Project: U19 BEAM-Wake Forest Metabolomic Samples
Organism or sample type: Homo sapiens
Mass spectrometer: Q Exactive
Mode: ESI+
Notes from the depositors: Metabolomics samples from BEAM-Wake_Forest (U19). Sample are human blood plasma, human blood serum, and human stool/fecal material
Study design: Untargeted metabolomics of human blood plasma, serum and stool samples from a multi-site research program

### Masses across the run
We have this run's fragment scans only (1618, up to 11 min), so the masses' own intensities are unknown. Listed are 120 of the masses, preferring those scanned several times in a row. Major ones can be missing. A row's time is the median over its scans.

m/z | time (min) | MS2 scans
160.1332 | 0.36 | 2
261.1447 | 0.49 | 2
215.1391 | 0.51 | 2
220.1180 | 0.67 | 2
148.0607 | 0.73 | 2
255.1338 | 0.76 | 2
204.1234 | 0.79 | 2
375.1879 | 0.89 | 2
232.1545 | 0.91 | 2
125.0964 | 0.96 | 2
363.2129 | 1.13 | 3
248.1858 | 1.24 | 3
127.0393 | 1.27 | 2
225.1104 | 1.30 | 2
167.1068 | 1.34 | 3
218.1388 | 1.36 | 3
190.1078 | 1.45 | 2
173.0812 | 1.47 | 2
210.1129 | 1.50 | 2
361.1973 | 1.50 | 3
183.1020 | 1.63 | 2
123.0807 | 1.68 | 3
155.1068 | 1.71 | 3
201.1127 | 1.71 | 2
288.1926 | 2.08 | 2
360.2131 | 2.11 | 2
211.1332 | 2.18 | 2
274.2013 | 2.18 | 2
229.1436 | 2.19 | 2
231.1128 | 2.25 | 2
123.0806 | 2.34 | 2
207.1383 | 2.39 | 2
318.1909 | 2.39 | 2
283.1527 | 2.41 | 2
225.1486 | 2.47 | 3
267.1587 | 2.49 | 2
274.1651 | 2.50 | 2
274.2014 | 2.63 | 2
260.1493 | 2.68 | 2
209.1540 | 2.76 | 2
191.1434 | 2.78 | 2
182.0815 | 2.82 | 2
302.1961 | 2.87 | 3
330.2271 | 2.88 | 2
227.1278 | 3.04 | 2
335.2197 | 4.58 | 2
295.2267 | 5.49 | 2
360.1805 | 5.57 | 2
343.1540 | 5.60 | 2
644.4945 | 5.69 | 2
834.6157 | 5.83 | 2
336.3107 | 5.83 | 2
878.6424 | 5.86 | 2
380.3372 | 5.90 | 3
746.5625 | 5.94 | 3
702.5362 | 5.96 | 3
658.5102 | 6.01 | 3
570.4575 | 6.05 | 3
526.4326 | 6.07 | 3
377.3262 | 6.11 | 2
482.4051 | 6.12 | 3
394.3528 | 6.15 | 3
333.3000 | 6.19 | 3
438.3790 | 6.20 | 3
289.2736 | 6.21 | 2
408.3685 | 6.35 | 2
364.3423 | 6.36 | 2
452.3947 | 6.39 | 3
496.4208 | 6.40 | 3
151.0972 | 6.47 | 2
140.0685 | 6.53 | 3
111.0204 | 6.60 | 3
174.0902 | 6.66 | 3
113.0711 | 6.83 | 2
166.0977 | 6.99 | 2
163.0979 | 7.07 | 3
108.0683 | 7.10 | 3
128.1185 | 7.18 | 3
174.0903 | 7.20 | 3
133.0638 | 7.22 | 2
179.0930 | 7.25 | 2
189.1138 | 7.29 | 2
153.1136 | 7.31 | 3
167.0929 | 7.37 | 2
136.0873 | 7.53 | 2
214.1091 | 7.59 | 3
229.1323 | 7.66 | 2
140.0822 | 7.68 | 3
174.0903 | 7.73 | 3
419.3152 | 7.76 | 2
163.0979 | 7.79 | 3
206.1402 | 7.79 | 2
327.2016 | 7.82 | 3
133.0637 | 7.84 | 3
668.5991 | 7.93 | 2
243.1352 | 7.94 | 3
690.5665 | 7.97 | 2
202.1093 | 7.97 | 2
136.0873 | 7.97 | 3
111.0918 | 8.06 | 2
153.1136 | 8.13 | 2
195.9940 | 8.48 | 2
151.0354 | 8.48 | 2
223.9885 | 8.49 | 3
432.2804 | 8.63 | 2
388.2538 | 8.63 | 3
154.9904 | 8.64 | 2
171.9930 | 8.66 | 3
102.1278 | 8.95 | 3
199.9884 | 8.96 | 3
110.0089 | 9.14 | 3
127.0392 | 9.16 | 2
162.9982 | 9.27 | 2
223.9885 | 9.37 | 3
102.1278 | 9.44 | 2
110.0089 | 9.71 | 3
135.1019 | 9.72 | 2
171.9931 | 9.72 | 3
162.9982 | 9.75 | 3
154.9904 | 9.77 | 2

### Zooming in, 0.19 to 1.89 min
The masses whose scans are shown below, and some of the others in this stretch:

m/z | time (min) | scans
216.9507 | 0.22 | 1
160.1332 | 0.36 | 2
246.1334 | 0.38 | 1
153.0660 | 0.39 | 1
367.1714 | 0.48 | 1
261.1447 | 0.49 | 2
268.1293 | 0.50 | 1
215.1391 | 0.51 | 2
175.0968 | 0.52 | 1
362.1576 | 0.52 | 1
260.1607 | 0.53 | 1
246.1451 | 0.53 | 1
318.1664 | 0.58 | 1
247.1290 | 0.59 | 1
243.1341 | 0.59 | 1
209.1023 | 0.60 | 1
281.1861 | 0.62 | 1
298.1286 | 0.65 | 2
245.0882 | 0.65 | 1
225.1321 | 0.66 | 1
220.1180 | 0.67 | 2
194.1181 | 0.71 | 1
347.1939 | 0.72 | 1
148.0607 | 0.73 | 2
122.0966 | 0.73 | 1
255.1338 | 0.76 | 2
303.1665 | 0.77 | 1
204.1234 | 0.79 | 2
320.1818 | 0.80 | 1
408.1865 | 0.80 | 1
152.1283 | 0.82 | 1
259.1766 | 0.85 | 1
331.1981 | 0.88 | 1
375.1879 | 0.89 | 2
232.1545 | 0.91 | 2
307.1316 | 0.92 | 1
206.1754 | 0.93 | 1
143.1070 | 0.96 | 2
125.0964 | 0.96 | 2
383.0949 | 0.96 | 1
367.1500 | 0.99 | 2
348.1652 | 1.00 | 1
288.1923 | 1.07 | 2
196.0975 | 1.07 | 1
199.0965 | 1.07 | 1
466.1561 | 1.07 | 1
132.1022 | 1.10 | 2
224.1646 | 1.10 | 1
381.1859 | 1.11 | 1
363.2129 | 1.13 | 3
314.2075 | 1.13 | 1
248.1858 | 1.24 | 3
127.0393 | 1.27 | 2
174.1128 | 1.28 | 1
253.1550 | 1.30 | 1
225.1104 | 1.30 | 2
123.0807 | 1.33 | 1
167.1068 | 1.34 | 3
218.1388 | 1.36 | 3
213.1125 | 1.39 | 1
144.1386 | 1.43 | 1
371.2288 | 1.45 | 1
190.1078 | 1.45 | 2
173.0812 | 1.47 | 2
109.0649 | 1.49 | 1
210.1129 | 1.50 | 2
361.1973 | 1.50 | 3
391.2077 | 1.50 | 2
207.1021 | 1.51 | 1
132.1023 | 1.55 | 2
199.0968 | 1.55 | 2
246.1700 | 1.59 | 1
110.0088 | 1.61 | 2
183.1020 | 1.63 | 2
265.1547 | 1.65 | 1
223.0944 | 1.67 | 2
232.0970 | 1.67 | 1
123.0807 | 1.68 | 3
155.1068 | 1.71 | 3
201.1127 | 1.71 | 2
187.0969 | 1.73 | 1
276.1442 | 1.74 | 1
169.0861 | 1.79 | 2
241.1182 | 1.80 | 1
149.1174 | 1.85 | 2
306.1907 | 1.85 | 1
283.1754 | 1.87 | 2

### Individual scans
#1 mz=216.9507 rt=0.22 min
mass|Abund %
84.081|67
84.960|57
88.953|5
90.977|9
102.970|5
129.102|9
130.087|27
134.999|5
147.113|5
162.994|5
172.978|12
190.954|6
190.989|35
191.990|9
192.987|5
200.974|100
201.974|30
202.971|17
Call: Reads as inorganic or metal-containing ion. This scan alone may not settle the call. Estimated probability 0.78.

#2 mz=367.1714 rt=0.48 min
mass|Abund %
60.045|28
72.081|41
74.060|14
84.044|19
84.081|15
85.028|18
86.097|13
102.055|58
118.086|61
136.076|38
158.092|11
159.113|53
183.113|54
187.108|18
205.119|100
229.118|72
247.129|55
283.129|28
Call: Likely formula C14H26N2O9 ([M+H]+, ion C14H27N2O9+). Estimated probability 0.77.
Fragment ions:
  m/z 60.045 C2H6NO+
  m/z 72.081 C4H10N+
  m/z 74.060 C3H8NO+
  m/z 84.044 C4H6NO+
  m/z 84.081 C5H10N+
  m/z 85.028 C4H5O2+
  m/z 86.097 C5H12N+
  m/z 102.055 C4H8NO2+
  m/z 118.086 C5H12NO2+
  m/z 136.076 C8H10NO+
  m/z 159.113 C7H15N2O2+
  m/z 183.113 C9H15N2O2+
  m/z 187.108 C8H15N2O3+
  m/z 205.119 C8H17N2O4+
  m/z 229.118 C10H17N2O4+
  m/z 247.129 C10H19N2O5+
  m/z 283.129 C13H19N2O5+

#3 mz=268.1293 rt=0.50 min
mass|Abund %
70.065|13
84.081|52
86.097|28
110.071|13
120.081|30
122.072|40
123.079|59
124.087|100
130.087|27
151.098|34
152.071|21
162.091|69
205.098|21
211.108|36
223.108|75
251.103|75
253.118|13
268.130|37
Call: Likely formula C12H17N3O4 ([M+H]+, ion C12H18N3O4+). Estimated probability 0.80.
Fragment ions:
  m/z 70.065 C4H8N+
  m/z 84.081 C5H10N+
  m/z 86.097 C5H12N+
  m/z 110.071 C5H8N3+
  m/z 120.081 C8H10N+
  m/z 122.072 C6H8N3+
  m/z 123.079 C6H9N3+•
  m/z 124.087 C6H10N3+
  m/z 130.087 C6H12NO2+
  m/z 152.071 C8H10NO2+
  m/z 162.091 C10H12NO+
  m/z 205.098 C11H13N2O2+ loss of CH5NO2
  m/z 211.108 C10H15N2O3+ loss of C2H3NO
  m/z 223.108 C11H15N2O3+ loss of CH3NO
  m/z 251.103 C12H15N2O4+ loss of NH3
  m/z 268.130 C12H18N3O4+ (precursor)

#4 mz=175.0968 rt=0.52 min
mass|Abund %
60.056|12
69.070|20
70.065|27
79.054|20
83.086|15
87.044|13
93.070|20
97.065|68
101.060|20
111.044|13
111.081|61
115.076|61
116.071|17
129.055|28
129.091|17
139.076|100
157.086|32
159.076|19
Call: Formula only (level 4): C8H14O4, [M+H]+.
Fragment ions:
  m/z 69.070 C5H9+
  m/z 79.054 C6H7+
  m/z 83.086 C6H11+ loss of C2H4O4
  m/z 87.044 C4H7O2+ loss of C4H8O2
  m/z 93.070 C7H9+
  m/z 97.065 C6H9O+ loss of C2H6O3
  m/z 101.060 C5H9O2+ loss of C3H6O2
  m/z 111.044 C6H7O2+
  m/z 111.081 C7H11O+ loss of CH2O2 + H2O
  m/z 115.076 C6H11O2+ loss of C2H4O2
  m/z 129.055 C6H9O3+ loss of C2H6O
  m/z 129.091 C7H13O2+ loss of CH2O2
  m/z 139.076 C8H11O2+ loss of 2 H2O
  m/z 157.086 C8H13O3+ loss of H2O

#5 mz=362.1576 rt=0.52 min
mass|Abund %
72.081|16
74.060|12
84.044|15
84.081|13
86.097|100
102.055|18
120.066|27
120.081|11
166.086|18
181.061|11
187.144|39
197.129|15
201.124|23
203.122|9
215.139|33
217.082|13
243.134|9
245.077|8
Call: Likely formula C14H23N3O8 ([M+H]+, ion C14H24N3O8+). Estimated probability 0.96.
Fragment ions:
  m/z 72.081 C4H10N+
  m/z 74.060 C3H8NO+
  m/z 84.044 C4H6NO+
  m/z 84.081 C5H10N+
  m/z 86.097 C5H12N+
  m/z 102.055 C4H8NO2+
  m/z 120.066 C4H10NO3+
  m/z 120.081 C8H10N+
  m/z 166.086 C9H12NO2+
  m/z 181.061 C8H9N2O3+
  m/z 187.144 C9H19N2O2+
  m/z 197.129 C10H17N2O2+
  m/z 201.124 C9H17N2O3+
  m/z 215.139 C10H19N2O3+
  m/z 217.082 C8H13N2O5+
  m/z 243.134 C11H19N2O4+
  m/z 245.077 C9H13N2O6+

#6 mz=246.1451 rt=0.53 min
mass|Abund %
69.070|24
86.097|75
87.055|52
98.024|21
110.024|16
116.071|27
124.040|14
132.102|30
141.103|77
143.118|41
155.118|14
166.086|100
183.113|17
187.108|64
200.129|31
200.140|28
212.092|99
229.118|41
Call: Likely formula C10H19N3O4 ([M+H]+, ion C10H20N3O4+). Estimated probability 0.96.
Fragment ions:
  m/z 69.070 C5H9+
  m/z 86.097 C5H12N+
  m/z 87.055 C3H7N2O+
  m/z 98.024 C4H4NO2+
  m/z 110.024 C5H4NO2+
  m/z 116.071 C5H10NO2+
  m/z 124.040 C6H6NO2+
  m/z 132.102 C6H14NO2+
  m/z 141.103 C7H13N2O+
  m/z 143.118 C7H15N2O+
  m/z 155.118 C8H15N2O+ loss of C2H5NO3
  m/z 166.086 C9H12NO2+
  m/z 183.113 C9H15N2O2+ loss of CH5NO2
  m/z 187.108 C8H15N2O3+ loss of C2H5NO
  m/z 200.140 C9H18N3O2+ loss of CH2O2
  m/z 229.118 C10H17N2O4+ loss of NH3
Ranked candidates for C10H19N3O4 [M+H]+:
  18% Asparaginyl-Isoleucine, CCC(C)C(NC(=O)C(N)CC(N)=O)C(=O)O
  4% Asn-Leu, CC(C)CC(NC(=O)C(N)CC(N)=O)C(=O)O
  78% something else

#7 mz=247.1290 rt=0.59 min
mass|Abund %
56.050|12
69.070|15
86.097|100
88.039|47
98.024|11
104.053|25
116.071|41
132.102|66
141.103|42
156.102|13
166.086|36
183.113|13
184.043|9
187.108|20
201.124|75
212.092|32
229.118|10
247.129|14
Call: [M+H]+, C10H18N2O5, N(C(=O)C(N)CC(=O)O)C(CC(C)C)C(=O)O, aspartylleucine [level 2] No standard was run, so an isomer is possible.
Fragment ions:
  m/z 56.050 C3H6N+
  m/z 69.070 C5H9+
  m/z 86.097 C5H12N+
  m/z 88.039 C3H6NO2+
  m/z 98.024 C4H4NO2+
  m/z 116.071 C5H10NO2+
  m/z 132.102 C6H14NO2+
  m/z 141.103 C7H13N2O+
  m/z 156.102 C8H14NO2+ loss of C2H5NO3
  m/z 166.086 C9H12NO2+
  m/z 183.113 C9H15N2O2+ loss of CH2O2 + H2O
  m/z 187.108 C8H15N2O3+ loss of C2H4O2
  m/z 201.124 C9H17N2O3+ loss of CH2O2
  m/z 212.092 C10H14NO4+ loss of H2O + NH3
  m/z 229.118 C10H17N2O4+ loss of H2O
  m/z 247.129 C10H19N2O5+ (precursor)

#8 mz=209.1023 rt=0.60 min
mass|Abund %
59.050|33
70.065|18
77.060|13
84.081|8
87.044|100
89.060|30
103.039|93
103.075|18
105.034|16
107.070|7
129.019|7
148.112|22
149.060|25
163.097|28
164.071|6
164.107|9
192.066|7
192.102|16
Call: Level 4: C8H17O6+.
Fragment ions:
  m/z 59.050 C3H7O+
  m/z 77.060 C3H9O2+
  m/z 87.044 C4H7O2+
  m/z 89.060 C4H9O2+
  m/z 103.039 C4H7O3+
  m/z 103.075 C5H11O2+
  m/z 105.034 C7H5O+
  m/z 107.070 C4H11O3+
  m/z 129.019 C5H5O4+
  m/z 163.097 C7H15O4+ loss of CH2O2

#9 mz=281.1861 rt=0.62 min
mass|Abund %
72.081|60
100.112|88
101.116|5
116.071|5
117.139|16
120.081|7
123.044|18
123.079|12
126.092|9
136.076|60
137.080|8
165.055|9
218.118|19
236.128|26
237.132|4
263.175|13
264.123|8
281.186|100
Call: Likely formula C15H24N2O3 ([M+H]+, ion C15H25N2O3+). Estimated probability 0.77.
Fragment ions:
  m/z 72.081 C4H10N+
  m/z 100.112 C6H14N+
  m/z 116.071 C5H10NO2+
  m/z 117.139 C6H17N2+
  m/z 120.081 C8H10N+
  m/z 123.044 C7H7O2+
  m/z 126.092 C7H12NO+
  m/z 136.076 C8H10NO+
  m/z 165.055 C9H9O3+
  m/z 218.118 C13H16NO2+
  m/z 236.128 C13H18NO3+ loss of C2H7N
  m/z 263.175 C15H23N2O2+ loss of H2O
  m/z 281.186 C15H25N2O3+ (precursor)

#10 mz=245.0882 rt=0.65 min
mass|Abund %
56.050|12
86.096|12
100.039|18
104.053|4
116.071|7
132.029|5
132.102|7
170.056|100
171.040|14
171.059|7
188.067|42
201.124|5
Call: Likely formula C8H12N4O5 ([M+H]+, ion C8H13N4O5+). Estimated probability 0.92.
Fragment ions:
  m/z 56.050 C3H6N+
  m/z 86.096 C5H12N+
  m/z 100.039 C4H6NO2+
  m/z 116.071 C5H10NO2+
  m/z 132.029 C4H6NO4+
  m/z 170.056 C6H8N3O3+ loss of C2H5NO2
  m/z 171.040 C6H7N2O4+ loss of C2H6N2O
  m/z 188.067 C6H10N3O4+ loss of C2H3NO

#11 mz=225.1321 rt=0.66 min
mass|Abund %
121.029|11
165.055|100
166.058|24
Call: Tentative composition C12H18NO3+. What was isolated is the M+1 isotope of that ion. Estimated probability 0.88.

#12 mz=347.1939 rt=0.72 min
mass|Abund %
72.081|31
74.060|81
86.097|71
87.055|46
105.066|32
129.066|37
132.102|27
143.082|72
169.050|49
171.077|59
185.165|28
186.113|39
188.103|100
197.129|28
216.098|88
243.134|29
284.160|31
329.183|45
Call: Likely formula C14H26N4O6 ([M+H]+, ion C14H27N4O6+). Estimated probability 0.98. Likely class: Polypeptides.
Fragment ions:
  m/z 72.081 C4H10N+
  m/z 74.060 C3H8NO+
  m/z 86.097 C5H12N+
  m/z 87.055 C3H7N2O+
  m/z 105.066 C3H9N2O2+
  m/z 129.066 C5H9N2O2+
  m/z 132.102 C6H14NO2+
  m/z 143.082 C6H11N2O2+
  m/z 169.050 C8H9O4+
  m/z 171.077 C7H11N2O3+
  m/z 185.165 C10H21N2O+
  m/z 186.113 C9H16NO3+
  m/z 188.103 C7H14N3O3+
  m/z 197.129 C10H17N2O2+
  m/z 216.098 C8H14N3O4+
  m/z 243.134 C11H19N2O4+
  m/z 284.160 C13H22N3O4+ loss of CH5NO2
  m/z 329.183 C14H25N4O5+ loss of H2O
Ranked candidates for C14H26N4O6 [M+H]+:
  13% Asn-Thr-Leu, CC(C)CC(NC(=O)C(NC(=O)C(N)CC(N)=O)C(C)O)C(=O)O
  6% Asn-Thr-Ile, CCC(C)C(NC(=O)C(NC(=O)C(N)CC(N)=O)C(C)O)C(=O)O
  81% something else

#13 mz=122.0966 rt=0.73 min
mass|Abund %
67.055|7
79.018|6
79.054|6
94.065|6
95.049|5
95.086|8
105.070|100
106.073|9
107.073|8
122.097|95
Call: Composition C8H12N+; not identified further. Estimated probability 1.00.
Fragment ions:
  m/z 67.055 C5H7+ loss of C3H5N
  m/z 79.054 C6H7+ loss of C2H5N
  m/z 94.065 C6H8N+ loss of C2H4
  m/z 95.086 C7H11+ loss of HCN
  m/z 105.070 C8H9+ loss of NH3
  m/z 122.097 C8H12N+ (precursor)

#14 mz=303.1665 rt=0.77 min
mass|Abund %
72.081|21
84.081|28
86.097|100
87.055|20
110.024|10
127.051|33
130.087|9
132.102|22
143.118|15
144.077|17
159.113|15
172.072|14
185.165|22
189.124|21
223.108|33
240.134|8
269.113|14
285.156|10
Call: Likely formula C12H22N4O5 ([M+H]+, ion C12H23N4O5+). Estimated probability 0.99.
Fragment ions:
  m/z 72.081 C4H10N+
  m/z 84.081 C5H10N+
  m/z 86.097 C5H12N+
  m/z 87.055 C3H7N2O+
  m/z 110.024 C5H4NO2+
  m/z 127.051 C5H7N2O2+
  m/z 130.087 C6H12NO2+
  m/z 132.102 C6H14NO2+
  m/z 143.118 C7H15N2O+
  m/z 144.077 C5H10N3O2+
  m/z 159.113 C7H15N2O2+
  m/z 172.072 C6H10N3O3+
  m/z 185.165 C10H21N2O+
  m/z 189.124 C8H17N2O3+
  m/z 223.108 C11H15N2O3+
  m/z 240.134 C11H18N3O3+ loss of CH5NO2
  m/z 285.156 C12H21N4O4+ loss of H2O
Ranked candidates for C12H22N4O5 [M+H]+:
  11% Asn-Gly-Ile, CCC(C)C(NC(=O)CNC(=O)C(N)CC(N)=O)C(=O)O
  6% Asn-Gly-Leu, CC(C)CC(NC(=O)CNC(=O)C(N)CC(N)=O)C(=O)O
  83% something else

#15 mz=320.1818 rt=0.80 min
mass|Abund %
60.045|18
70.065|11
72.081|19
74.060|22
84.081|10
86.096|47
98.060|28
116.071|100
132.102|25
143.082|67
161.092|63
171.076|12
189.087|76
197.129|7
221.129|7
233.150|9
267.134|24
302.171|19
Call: Likely formula C13H25N3O6 ([M+H]+, ion C13H26N3O6+). Estimated probability 0.98.
Fragment ions:
  m/z 60.045 C2H6NO+
  m/z 70.065 C4H8N+
  m/z 72.081 C4H10N+
  m/z 74.060 C3H8NO+
  m/z 84.081 C5H10N+
  m/z 86.096 C5H12N+
  m/z 98.060 C5H8NO+
  m/z 116.071 C5H10NO2+
  m/z 132.102 C6H14NO2+
  m/z 143.082 C6H11N2O2+
  m/z 161.092 C6H13N2O3+
  m/z 171.076 C7H11N2O3+
  m/z 189.087 C7H13N2O4+
  m/z 197.129 C10H17N2O2+
  m/z 221.129 C12H17N2O2+
  m/z 233.150 C10H21N2O4+ loss of C3H5NO2
  m/z 267.134 C13H19N2O4+ loss of 2 H2O + NH3
  m/z 302.171 C13H24N3O5+ loss of H2O
Ranked candidates for C13H25N3O6 [M+H]+:
  11% Ser-Thr-Ile, CCC(C)C(NC(=O)C(NC(=O)C(N)CO)C(C)O)C(=O)O
  9% Ser-Thr-Leu, CC(C)CC(NC(=O)C(NC(=O)C(N)CO)C(C)O)C(=O)O
  80% something else

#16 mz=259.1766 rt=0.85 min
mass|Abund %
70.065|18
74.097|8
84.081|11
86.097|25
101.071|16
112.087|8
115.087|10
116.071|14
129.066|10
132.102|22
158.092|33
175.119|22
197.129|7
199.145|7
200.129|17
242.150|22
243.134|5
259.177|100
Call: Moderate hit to Arg-C5:0, CCCCC(=O)NC(CCCNC(=N)N)C(=O)O; C11H22N4O3 as [M+H]+. The formula is firmer than the structure.
Fragment ions:
  m/z 70.065 C4H8N+
  m/z 86.097 C5H12N+
  m/z 112.087 C5H10N3+
  m/z 115.087 C5H11N2O+
  m/z 116.071 C5H10NO2+
  m/z 158.092 C6H12N3O2+
  m/z 175.119 C6H15N4O2+ loss of C5H8O
  m/z 199.145 C10H19N2O2+ loss of CH4N2O
  m/z 200.129 C10H18NO3+ loss of CH5N3
  m/z 242.150 C11H20N3O3+ loss of NH3
  m/z 259.177 C11H23N4O3+ (precursor)

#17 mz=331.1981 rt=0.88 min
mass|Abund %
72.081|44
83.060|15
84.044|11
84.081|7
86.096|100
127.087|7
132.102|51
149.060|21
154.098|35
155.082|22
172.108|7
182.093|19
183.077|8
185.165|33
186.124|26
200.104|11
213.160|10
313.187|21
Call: Likely formula C14H26N4O5 ([M+H]+, ion C14H27N4O5+). Estimated probability 0.98.
Fragment ions:
  m/z 72.081 C4H10N+
  m/z 83.060 C4H7N2+
  m/z 84.044 C4H6NO+
  m/z 84.081 C5H10N+
  m/z 86.096 C5H12N+
  m/z 127.087 C6H11N2O+
  m/z 132.102 C6H14NO2+
  m/z 149.060 C9H9O2+
  m/z 154.098 C7H12N3O+
  m/z 155.082 C7H11N2O2+
  m/z 172.108 C7H14N3O2+
  m/z 182.093 C8H12N3O2+
  m/z 183.077 C8H11N2O3+
  m/z 185.165 C10H21N2O+
  m/z 186.124 C8H16N3O2+
  m/z 200.104 C8H14N3O3+
  m/z 213.160 C11H21N2O2+
  m/z 313.187 C14H25N4O4+ loss of H2O

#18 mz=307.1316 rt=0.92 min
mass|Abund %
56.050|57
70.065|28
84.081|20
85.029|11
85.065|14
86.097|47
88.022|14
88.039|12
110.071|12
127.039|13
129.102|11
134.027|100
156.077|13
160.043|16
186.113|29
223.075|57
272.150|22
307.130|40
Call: Level 3: C12H22N2O5S | [M+H]+ | NC(CSCCC(NC(=O)CCCC)C(=O)O)C(=O)O or isomer.
Fragment ions:
  m/z 56.050 C3H6N+
  m/z 70.065 C4H8N+
  m/z 84.081 C5H10N+
  m/z 85.065 C5H9O+
  m/z 86.097 C5H12N+
  m/z 88.022 C3H6NS+
  m/z 88.039 C3H6NO2+
  m/z 127.039 C6H7O3+
  m/z 129.102 C6H13N2O+
  m/z 134.027 C4H8NO2S+
  m/z 160.043 C6H10NO2S+
  m/z 186.113 C9H16NO3+
  m/z 223.075 C7H15N2O4S+ loss of C5H8O
  m/z 307.130 C12H23N2O5S+ (precursor)

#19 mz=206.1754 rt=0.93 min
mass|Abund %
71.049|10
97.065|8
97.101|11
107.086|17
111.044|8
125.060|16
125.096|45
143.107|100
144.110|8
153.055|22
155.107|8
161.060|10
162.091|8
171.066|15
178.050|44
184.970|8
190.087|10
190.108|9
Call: Likely formula C10H20O3 ([M+NH4]+, ion C10H24NO3+). Estimated probability 0.94.
Fragment ions:
  m/z 71.049 C4H7O+
  m/z 97.065 C6H9O+
  m/z 97.101 C7H13+
  m/z 107.086 C8H11+
  m/z 125.096 C8H13O+
  m/z 143.107 C8H15O2+

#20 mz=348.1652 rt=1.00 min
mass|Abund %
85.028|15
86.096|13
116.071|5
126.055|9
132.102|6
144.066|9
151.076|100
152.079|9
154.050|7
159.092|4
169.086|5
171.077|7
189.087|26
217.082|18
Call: Likely formula C15H22O8 ([M+NH4]+, ion C15H26NO8+). Estimated probability 0.98.
Fragment ions:
  m/z 85.028 C4H5O2+
  m/z 151.076 C9H11O2+
  m/z 154.050 C7H8NO3+
  m/z 169.086 C9H13O3+

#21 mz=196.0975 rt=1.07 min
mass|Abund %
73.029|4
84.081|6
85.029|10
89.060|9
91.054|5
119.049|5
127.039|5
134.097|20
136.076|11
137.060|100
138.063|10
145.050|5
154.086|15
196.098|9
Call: [M+H]+ of C10H13NO3. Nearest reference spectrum N-Acetyldopamine, CC(=O)NCCc1ccc(O)c(O)c1; the fit is partial, so an isomer is as likely.
Fragment ions:
  m/z 85.029 C4H5O2+
  m/z 89.060 C4H9O2+
  m/z 91.054 C7H7+
  m/z 119.049 C8H7O+ loss of C2H7NO2
  m/z 137.060 C8H9O2+ loss of C2H5NO
  m/z 154.086 C8H12NO2+ loss of C2H2O
  m/z 196.098 C10H14NO3+ (precursor)

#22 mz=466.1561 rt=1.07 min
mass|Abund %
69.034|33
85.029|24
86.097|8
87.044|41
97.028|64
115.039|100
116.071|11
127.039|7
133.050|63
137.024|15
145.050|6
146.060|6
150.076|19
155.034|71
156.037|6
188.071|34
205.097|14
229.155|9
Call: Composition C18H28NO13+; not identified further. Estimated probability 1.00.
Fragment ions:
  m/z 69.034 C4H5O+
  m/z 85.029 C4H5O2+
  m/z 87.044 C4H7O2+
  m/z 97.028 C5H5O2+
  m/z 115.039 C5H7O3+
  m/z 127.039 C6H7O3+
  m/z 133.050 C5H9O4+
  m/z 137.024 C7H5O3+
  m/z 145.050 C6H9O4+
  m/z 150.076 C5H12NO4+
  m/z 155.034 C7H7O4+
  m/z 188.071 C11H10NO2+

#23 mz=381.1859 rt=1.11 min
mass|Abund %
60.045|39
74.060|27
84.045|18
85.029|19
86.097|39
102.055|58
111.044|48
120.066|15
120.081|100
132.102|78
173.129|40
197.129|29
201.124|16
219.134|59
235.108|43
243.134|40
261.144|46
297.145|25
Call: Tentative composition C15H29N2O9+. Estimated probability 0.74.
Fragment ions:
  m/z 60.045 C2H6NO+
  m/z 74.060 C3H8NO+
  m/z 84.045 C4H6NO+
  m/z 85.029 C4H5O2+
  m/z 86.097 C5H12N+
  m/z 102.055 C4H8NO2+
  m/z 111.044 C6H7O2+
  m/z 120.066 C4H10NO3+
  m/z 120.081 C8H10N+
  m/z 132.102 C6H14NO2+
  m/z 173.129 C8H17N2O2+
  m/z 197.129 C10H17N2O2+
  m/z 201.124 C9H17N2O3+
  m/z 219.134 C9H19N2O4+
  m/z 235.108 C12H15N2O3+
  m/z 243.134 C11H19N2O4+
  m/z 261.144 C11H21N2O5+
  m/z 297.145 C14H21N2O5+

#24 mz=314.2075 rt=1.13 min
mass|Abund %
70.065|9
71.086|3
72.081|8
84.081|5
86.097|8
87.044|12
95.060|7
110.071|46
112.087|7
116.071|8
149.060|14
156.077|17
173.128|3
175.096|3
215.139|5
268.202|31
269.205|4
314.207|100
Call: Composition C15H28N3O4+; not identified further. Estimated probability 0.99. Likely class: Carboxylic acids and derivatives.
Fragment ions:
  m/z 70.065 C4H8N+
  m/z 71.086 C5H11+
  m/z 72.081 C4H10N+
  m/z 84.081 C5H10N+
  m/z 86.097 C5H12N+
  m/z 87.044 C4H7O2+
  m/z 95.060 C5H7N2+
  m/z 110.071 C5H8N3+
  m/z 112.087 C5H10N3+
  m/z 116.071 C5H10NO2+
  m/z 149.060 C9H9O2+
  m/z 156.077 C6H10N3O2+
  m/z 173.128 C8H17N2O2+
  m/z 175.096 C8H15O4+
  m/z 215.139 C10H19N2O3+ loss of C5H9NO
  m/z 268.202 C14H26N3O2+ loss of CH2O2
  m/z 314.207 C15H28N3O4+ (precursor)

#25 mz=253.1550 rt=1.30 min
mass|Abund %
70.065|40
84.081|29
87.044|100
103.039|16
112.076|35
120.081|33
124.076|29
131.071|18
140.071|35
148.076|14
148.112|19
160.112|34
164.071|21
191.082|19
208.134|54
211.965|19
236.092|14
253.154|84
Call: Tentative composition C13H21N2O3+. Estimated probability 0.63.
Fragment ions:
  m/z 70.065 C4H8N+
  m/z 84.081 C5H10N+
  m/z 87.044 C4H7O2+
  m/z 103.039 C4H7O3+
  m/z 112.076 C6H10NO+
  m/z 120.081 C8H10N+
  m/z 124.076 C7H10NO+
  m/z 131.071 C6H11O3+
  m/z 140.071 C7H10NO2+
  m/z 148.076 C9H10NO+
  m/z 148.112 C10H14N+
  m/z 160.112 C11H14N+ loss of C2H7NO3
  m/z 164.071 C9H10NO2+ loss of C4H11NO
  m/z 191.082 C10H11N2O2+
  m/z 208.134 C12H18NO2+ loss of CH3NO
  m/z 253.154 C13H21N2O3+ (precursor)

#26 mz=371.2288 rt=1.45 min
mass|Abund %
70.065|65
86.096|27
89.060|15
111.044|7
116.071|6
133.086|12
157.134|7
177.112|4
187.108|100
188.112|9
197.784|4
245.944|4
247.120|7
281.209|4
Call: Likely formula C17H30N4O5 ([M+H]+, ion C17H31N4O5+). Estimated probability 0.96. Likely class: Polypeptides.
Fragment ions:
  m/z 70.065 C4H8N+
  m/z 86.096 C5H12N+
  m/z 111.044 C6H7O2+
  m/z 116.071 C5H10NO2+
  m/z 157.134 C8H17N2O+
  m/z 187.108 C8H15N2O3+

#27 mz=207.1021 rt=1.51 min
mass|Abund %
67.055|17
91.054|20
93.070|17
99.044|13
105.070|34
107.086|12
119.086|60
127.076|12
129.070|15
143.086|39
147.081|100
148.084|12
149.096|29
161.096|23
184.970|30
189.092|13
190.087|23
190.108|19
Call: Composition C12H15O3+; not identified further. Estimated probability 0.99.
Fragment ions:
  m/z 67.055 C5H7+
  m/z 91.054 C7H7+
  m/z 93.070 C7H9+
  m/z 99.044 C5H7O2+
  m/z 105.070 C8H9+
  m/z 107.086 C8H11+
  m/z 119.086 C9H11+ loss of C3H4O3
  m/z 127.076 C7H11O2+ loss of C5H4O
  m/z 129.070 C10H9+ loss of C2H6O3
  m/z 143.086 C11H11+ loss of CH2O2 + H2O
  m/z 147.081 C10H11O+ loss of C2H4O2
  m/z 149.096 C10H13O+ loss of C2H2O2
  m/z 161.096 C11H13O+ loss of CH2O2
  m/z 189.092 C12H13O2+ loss of H2O
Ranked candidates for C12H14O3 [M+H]+:
  11% CC(=O)C=CC=CC=CC1CCC(=O)O1 (in silico)
  6% 1,3a,4,6,7,8a,9,9a-octahydroazuleno[6,7-b]furan-2,8-dione, O=C1CC2CC3C(=O)CCC3=CCC2O1
  83% something else

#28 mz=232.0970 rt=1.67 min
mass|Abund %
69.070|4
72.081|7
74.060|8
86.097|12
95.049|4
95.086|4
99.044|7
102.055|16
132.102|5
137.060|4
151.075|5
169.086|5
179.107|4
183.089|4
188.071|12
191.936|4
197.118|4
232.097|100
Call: Tentative composition C13H14NO3+. This scan alone may not settle the call. Estimated probability 0.77.
Fragment ions:
  m/z 69.070 C5H9+
  m/z 74.060 C3H8NO+
  m/z 95.049 C6H7O+
  m/z 95.086 C7H11+
  m/z 99.044 C5H7O2+
  m/z 102.055 C4H8NO2+
  m/z 137.060 C8H9O2+ loss of C5H5NO
  m/z 151.075 C9H11O2+ loss of C4H3NO
  m/z 188.071 C11H10NO2+ loss of C2H4O
  m/z 232.097 C13H14NO3+ (precursor)

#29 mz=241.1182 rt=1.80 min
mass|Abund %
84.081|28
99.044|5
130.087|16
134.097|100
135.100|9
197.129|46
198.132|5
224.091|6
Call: Likely formula C11H16N2O4 ([M+H]+, ion C11H17N2O4+). Estimated probability 0.89.
Fragment ions:
  m/z 84.081 C5H10N+
  m/z 99.044 C5H7O2+
  m/z 130.087 C6H12NO2+
  m/z 134.097 C9H12N+
  m/z 197.129 C10H17N2O2+ loss of CO2
  m/z 224.091 C11H14NO4+ loss of NH3
Ranked candidates for C11H16N2O4 [M+H]+:
  12% NC(CCCCn1cccc1C(=O)O)C(=O)O (in silico)
  88% something else

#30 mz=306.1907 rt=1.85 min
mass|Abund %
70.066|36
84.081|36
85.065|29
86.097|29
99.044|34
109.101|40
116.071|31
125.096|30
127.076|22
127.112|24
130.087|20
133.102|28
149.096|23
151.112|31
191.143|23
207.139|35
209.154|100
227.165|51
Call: Tentative composition C14H28NO6+. Estimated probability 0.55.
Fragment ions:
  m/z 70.066 C4H8N+
  m/z 84.081 C5H10N+
  m/z 85.065 C5H9O+
  m/z 86.097 C5H12N+
  m/z 99.044 C5H7O2+
  m/z 109.101 C8H13+
  m/z 116.071 C5H10NO2+
  m/z 125.096 C8H13O+
  m/z 127.076 C7H11O2+
  m/z 127.112 C8H15O+
  m/z 130.087 C6H12NO2+
  m/z 133.102 C10H13+
  m/z 149.096 C10H13O+
  m/z 151.112 C10H15O+
  m/z 191.143 C13H19O+
  m/z 207.139 C13H19O2+
  m/z 209.154 C13H21O2+
  m/z 227.165 C13H23O3+ loss of CH5NO3

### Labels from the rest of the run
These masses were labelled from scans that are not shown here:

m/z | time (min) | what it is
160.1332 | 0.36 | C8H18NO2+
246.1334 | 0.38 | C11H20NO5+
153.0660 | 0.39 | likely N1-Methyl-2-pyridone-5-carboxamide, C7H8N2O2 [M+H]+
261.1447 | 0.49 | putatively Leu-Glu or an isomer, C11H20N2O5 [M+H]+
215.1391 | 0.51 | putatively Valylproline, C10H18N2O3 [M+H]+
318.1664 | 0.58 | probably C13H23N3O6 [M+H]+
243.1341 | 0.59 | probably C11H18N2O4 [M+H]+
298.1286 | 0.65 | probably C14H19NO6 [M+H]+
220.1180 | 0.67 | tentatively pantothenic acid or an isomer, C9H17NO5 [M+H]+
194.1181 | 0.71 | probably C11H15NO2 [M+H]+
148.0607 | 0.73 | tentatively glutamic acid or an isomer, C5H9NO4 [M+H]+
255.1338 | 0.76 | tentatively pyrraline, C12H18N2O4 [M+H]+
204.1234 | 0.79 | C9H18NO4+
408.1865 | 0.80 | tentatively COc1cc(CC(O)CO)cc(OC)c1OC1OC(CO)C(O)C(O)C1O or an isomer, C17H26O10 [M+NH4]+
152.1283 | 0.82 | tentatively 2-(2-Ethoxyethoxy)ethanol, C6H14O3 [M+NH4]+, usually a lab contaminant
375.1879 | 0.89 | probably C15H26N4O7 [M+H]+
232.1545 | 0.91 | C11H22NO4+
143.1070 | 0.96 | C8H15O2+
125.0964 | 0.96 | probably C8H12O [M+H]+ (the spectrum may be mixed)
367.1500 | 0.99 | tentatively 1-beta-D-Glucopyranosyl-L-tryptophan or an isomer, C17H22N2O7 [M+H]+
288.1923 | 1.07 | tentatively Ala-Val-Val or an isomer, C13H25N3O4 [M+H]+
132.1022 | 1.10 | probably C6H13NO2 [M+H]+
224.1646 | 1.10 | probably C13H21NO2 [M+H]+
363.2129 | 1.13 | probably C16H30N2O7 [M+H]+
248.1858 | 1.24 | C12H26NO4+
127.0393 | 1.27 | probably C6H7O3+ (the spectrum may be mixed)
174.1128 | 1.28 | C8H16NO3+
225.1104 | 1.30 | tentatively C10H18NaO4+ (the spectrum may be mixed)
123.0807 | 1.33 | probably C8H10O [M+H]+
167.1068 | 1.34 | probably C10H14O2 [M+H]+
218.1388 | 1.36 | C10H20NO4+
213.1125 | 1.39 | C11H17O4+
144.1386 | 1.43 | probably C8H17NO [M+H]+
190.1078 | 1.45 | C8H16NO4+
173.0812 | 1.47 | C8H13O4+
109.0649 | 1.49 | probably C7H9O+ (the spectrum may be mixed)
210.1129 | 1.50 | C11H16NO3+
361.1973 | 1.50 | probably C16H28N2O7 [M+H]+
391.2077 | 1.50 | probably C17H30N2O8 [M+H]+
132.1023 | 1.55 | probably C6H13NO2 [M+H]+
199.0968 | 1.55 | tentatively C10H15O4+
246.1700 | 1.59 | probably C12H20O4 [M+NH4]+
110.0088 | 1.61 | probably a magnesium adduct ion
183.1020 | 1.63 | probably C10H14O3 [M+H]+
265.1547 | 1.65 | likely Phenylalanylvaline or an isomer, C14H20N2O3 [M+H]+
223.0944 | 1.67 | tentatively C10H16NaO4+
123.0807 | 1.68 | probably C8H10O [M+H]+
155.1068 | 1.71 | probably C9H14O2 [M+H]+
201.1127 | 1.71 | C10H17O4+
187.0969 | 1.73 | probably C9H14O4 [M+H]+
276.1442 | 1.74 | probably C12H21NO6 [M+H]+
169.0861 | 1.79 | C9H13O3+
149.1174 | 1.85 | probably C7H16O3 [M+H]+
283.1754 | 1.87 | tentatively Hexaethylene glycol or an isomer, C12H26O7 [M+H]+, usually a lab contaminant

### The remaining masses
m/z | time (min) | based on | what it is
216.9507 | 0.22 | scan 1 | probably an inorganic or metal-containing ion
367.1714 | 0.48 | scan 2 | probably C14H26N2O9 [M+H]+
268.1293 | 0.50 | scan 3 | probably C12H17N3O4 [M+H]+
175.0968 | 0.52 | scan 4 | probably C8H14O4 [M+H]+
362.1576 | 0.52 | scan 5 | probably C14H23N3O8 [M+H]+
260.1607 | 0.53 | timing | probably [M+NH4]+ of the molecule that gives 243.1341 (C11H18N2O4)
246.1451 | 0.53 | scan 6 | probably C10H19N3O4 [M+H]+
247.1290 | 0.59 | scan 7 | putatively aspartylleucine or an isomer, C10H18N2O5 [M+H]+
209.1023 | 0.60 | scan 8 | C8H17O6+
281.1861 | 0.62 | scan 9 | probably C15H24N2O3 [M+H]+
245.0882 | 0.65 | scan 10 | probably C8H12N4O5 [M+H]+
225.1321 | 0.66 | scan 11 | perhaps an isotope peak of C12H18NO3+
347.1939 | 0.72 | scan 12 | probably C14H26N4O6 [M+H]+
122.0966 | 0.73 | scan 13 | C8H12N+
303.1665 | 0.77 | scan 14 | probably C12H22N4O5 [M+H]+
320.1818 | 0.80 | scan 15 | probably C13H25N3O6 [M+H]+
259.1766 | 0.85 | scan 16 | tentatively Arg-C5:0 or an isomer, C11H22N4O3 [M+H]+
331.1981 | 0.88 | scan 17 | probably C14H26N4O5 [M+H]+
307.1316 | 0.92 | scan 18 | tentatively CCCCC(=O)NC(CCSCC(N)C(=O)O)C(=O)O or an isomer, C12H22N2O5S [M+H]+
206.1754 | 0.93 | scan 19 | probably C10H20O3 [M+NH4]+
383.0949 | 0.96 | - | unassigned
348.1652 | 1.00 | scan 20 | probably C15H22O8 [M+NH4]+
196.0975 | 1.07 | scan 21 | tentatively N-Acetyldopamine or an isomer, C10H13NO3 [M+H]+
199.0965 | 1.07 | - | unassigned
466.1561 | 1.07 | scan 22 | C18H28NO13+
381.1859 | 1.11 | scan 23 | tentatively C15H29N2O9+
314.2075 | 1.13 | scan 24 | C15H28N3O4+
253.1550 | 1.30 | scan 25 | tentatively C13H21N2O3+
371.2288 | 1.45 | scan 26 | probably C17H30N4O5 [M+H]+
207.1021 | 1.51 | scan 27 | C12H15O3+
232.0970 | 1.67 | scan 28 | tentatively C13H14NO3+
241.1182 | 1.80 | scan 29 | probably C11H16N2O4 [M+H]+
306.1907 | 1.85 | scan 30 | tentatively C14H28NO6+

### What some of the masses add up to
- At 0.59 min, 2 masses probably come from one molecule, C11H18N2O4: 243.1341 [M+H]+ and 260.1607 [M+NH4]+.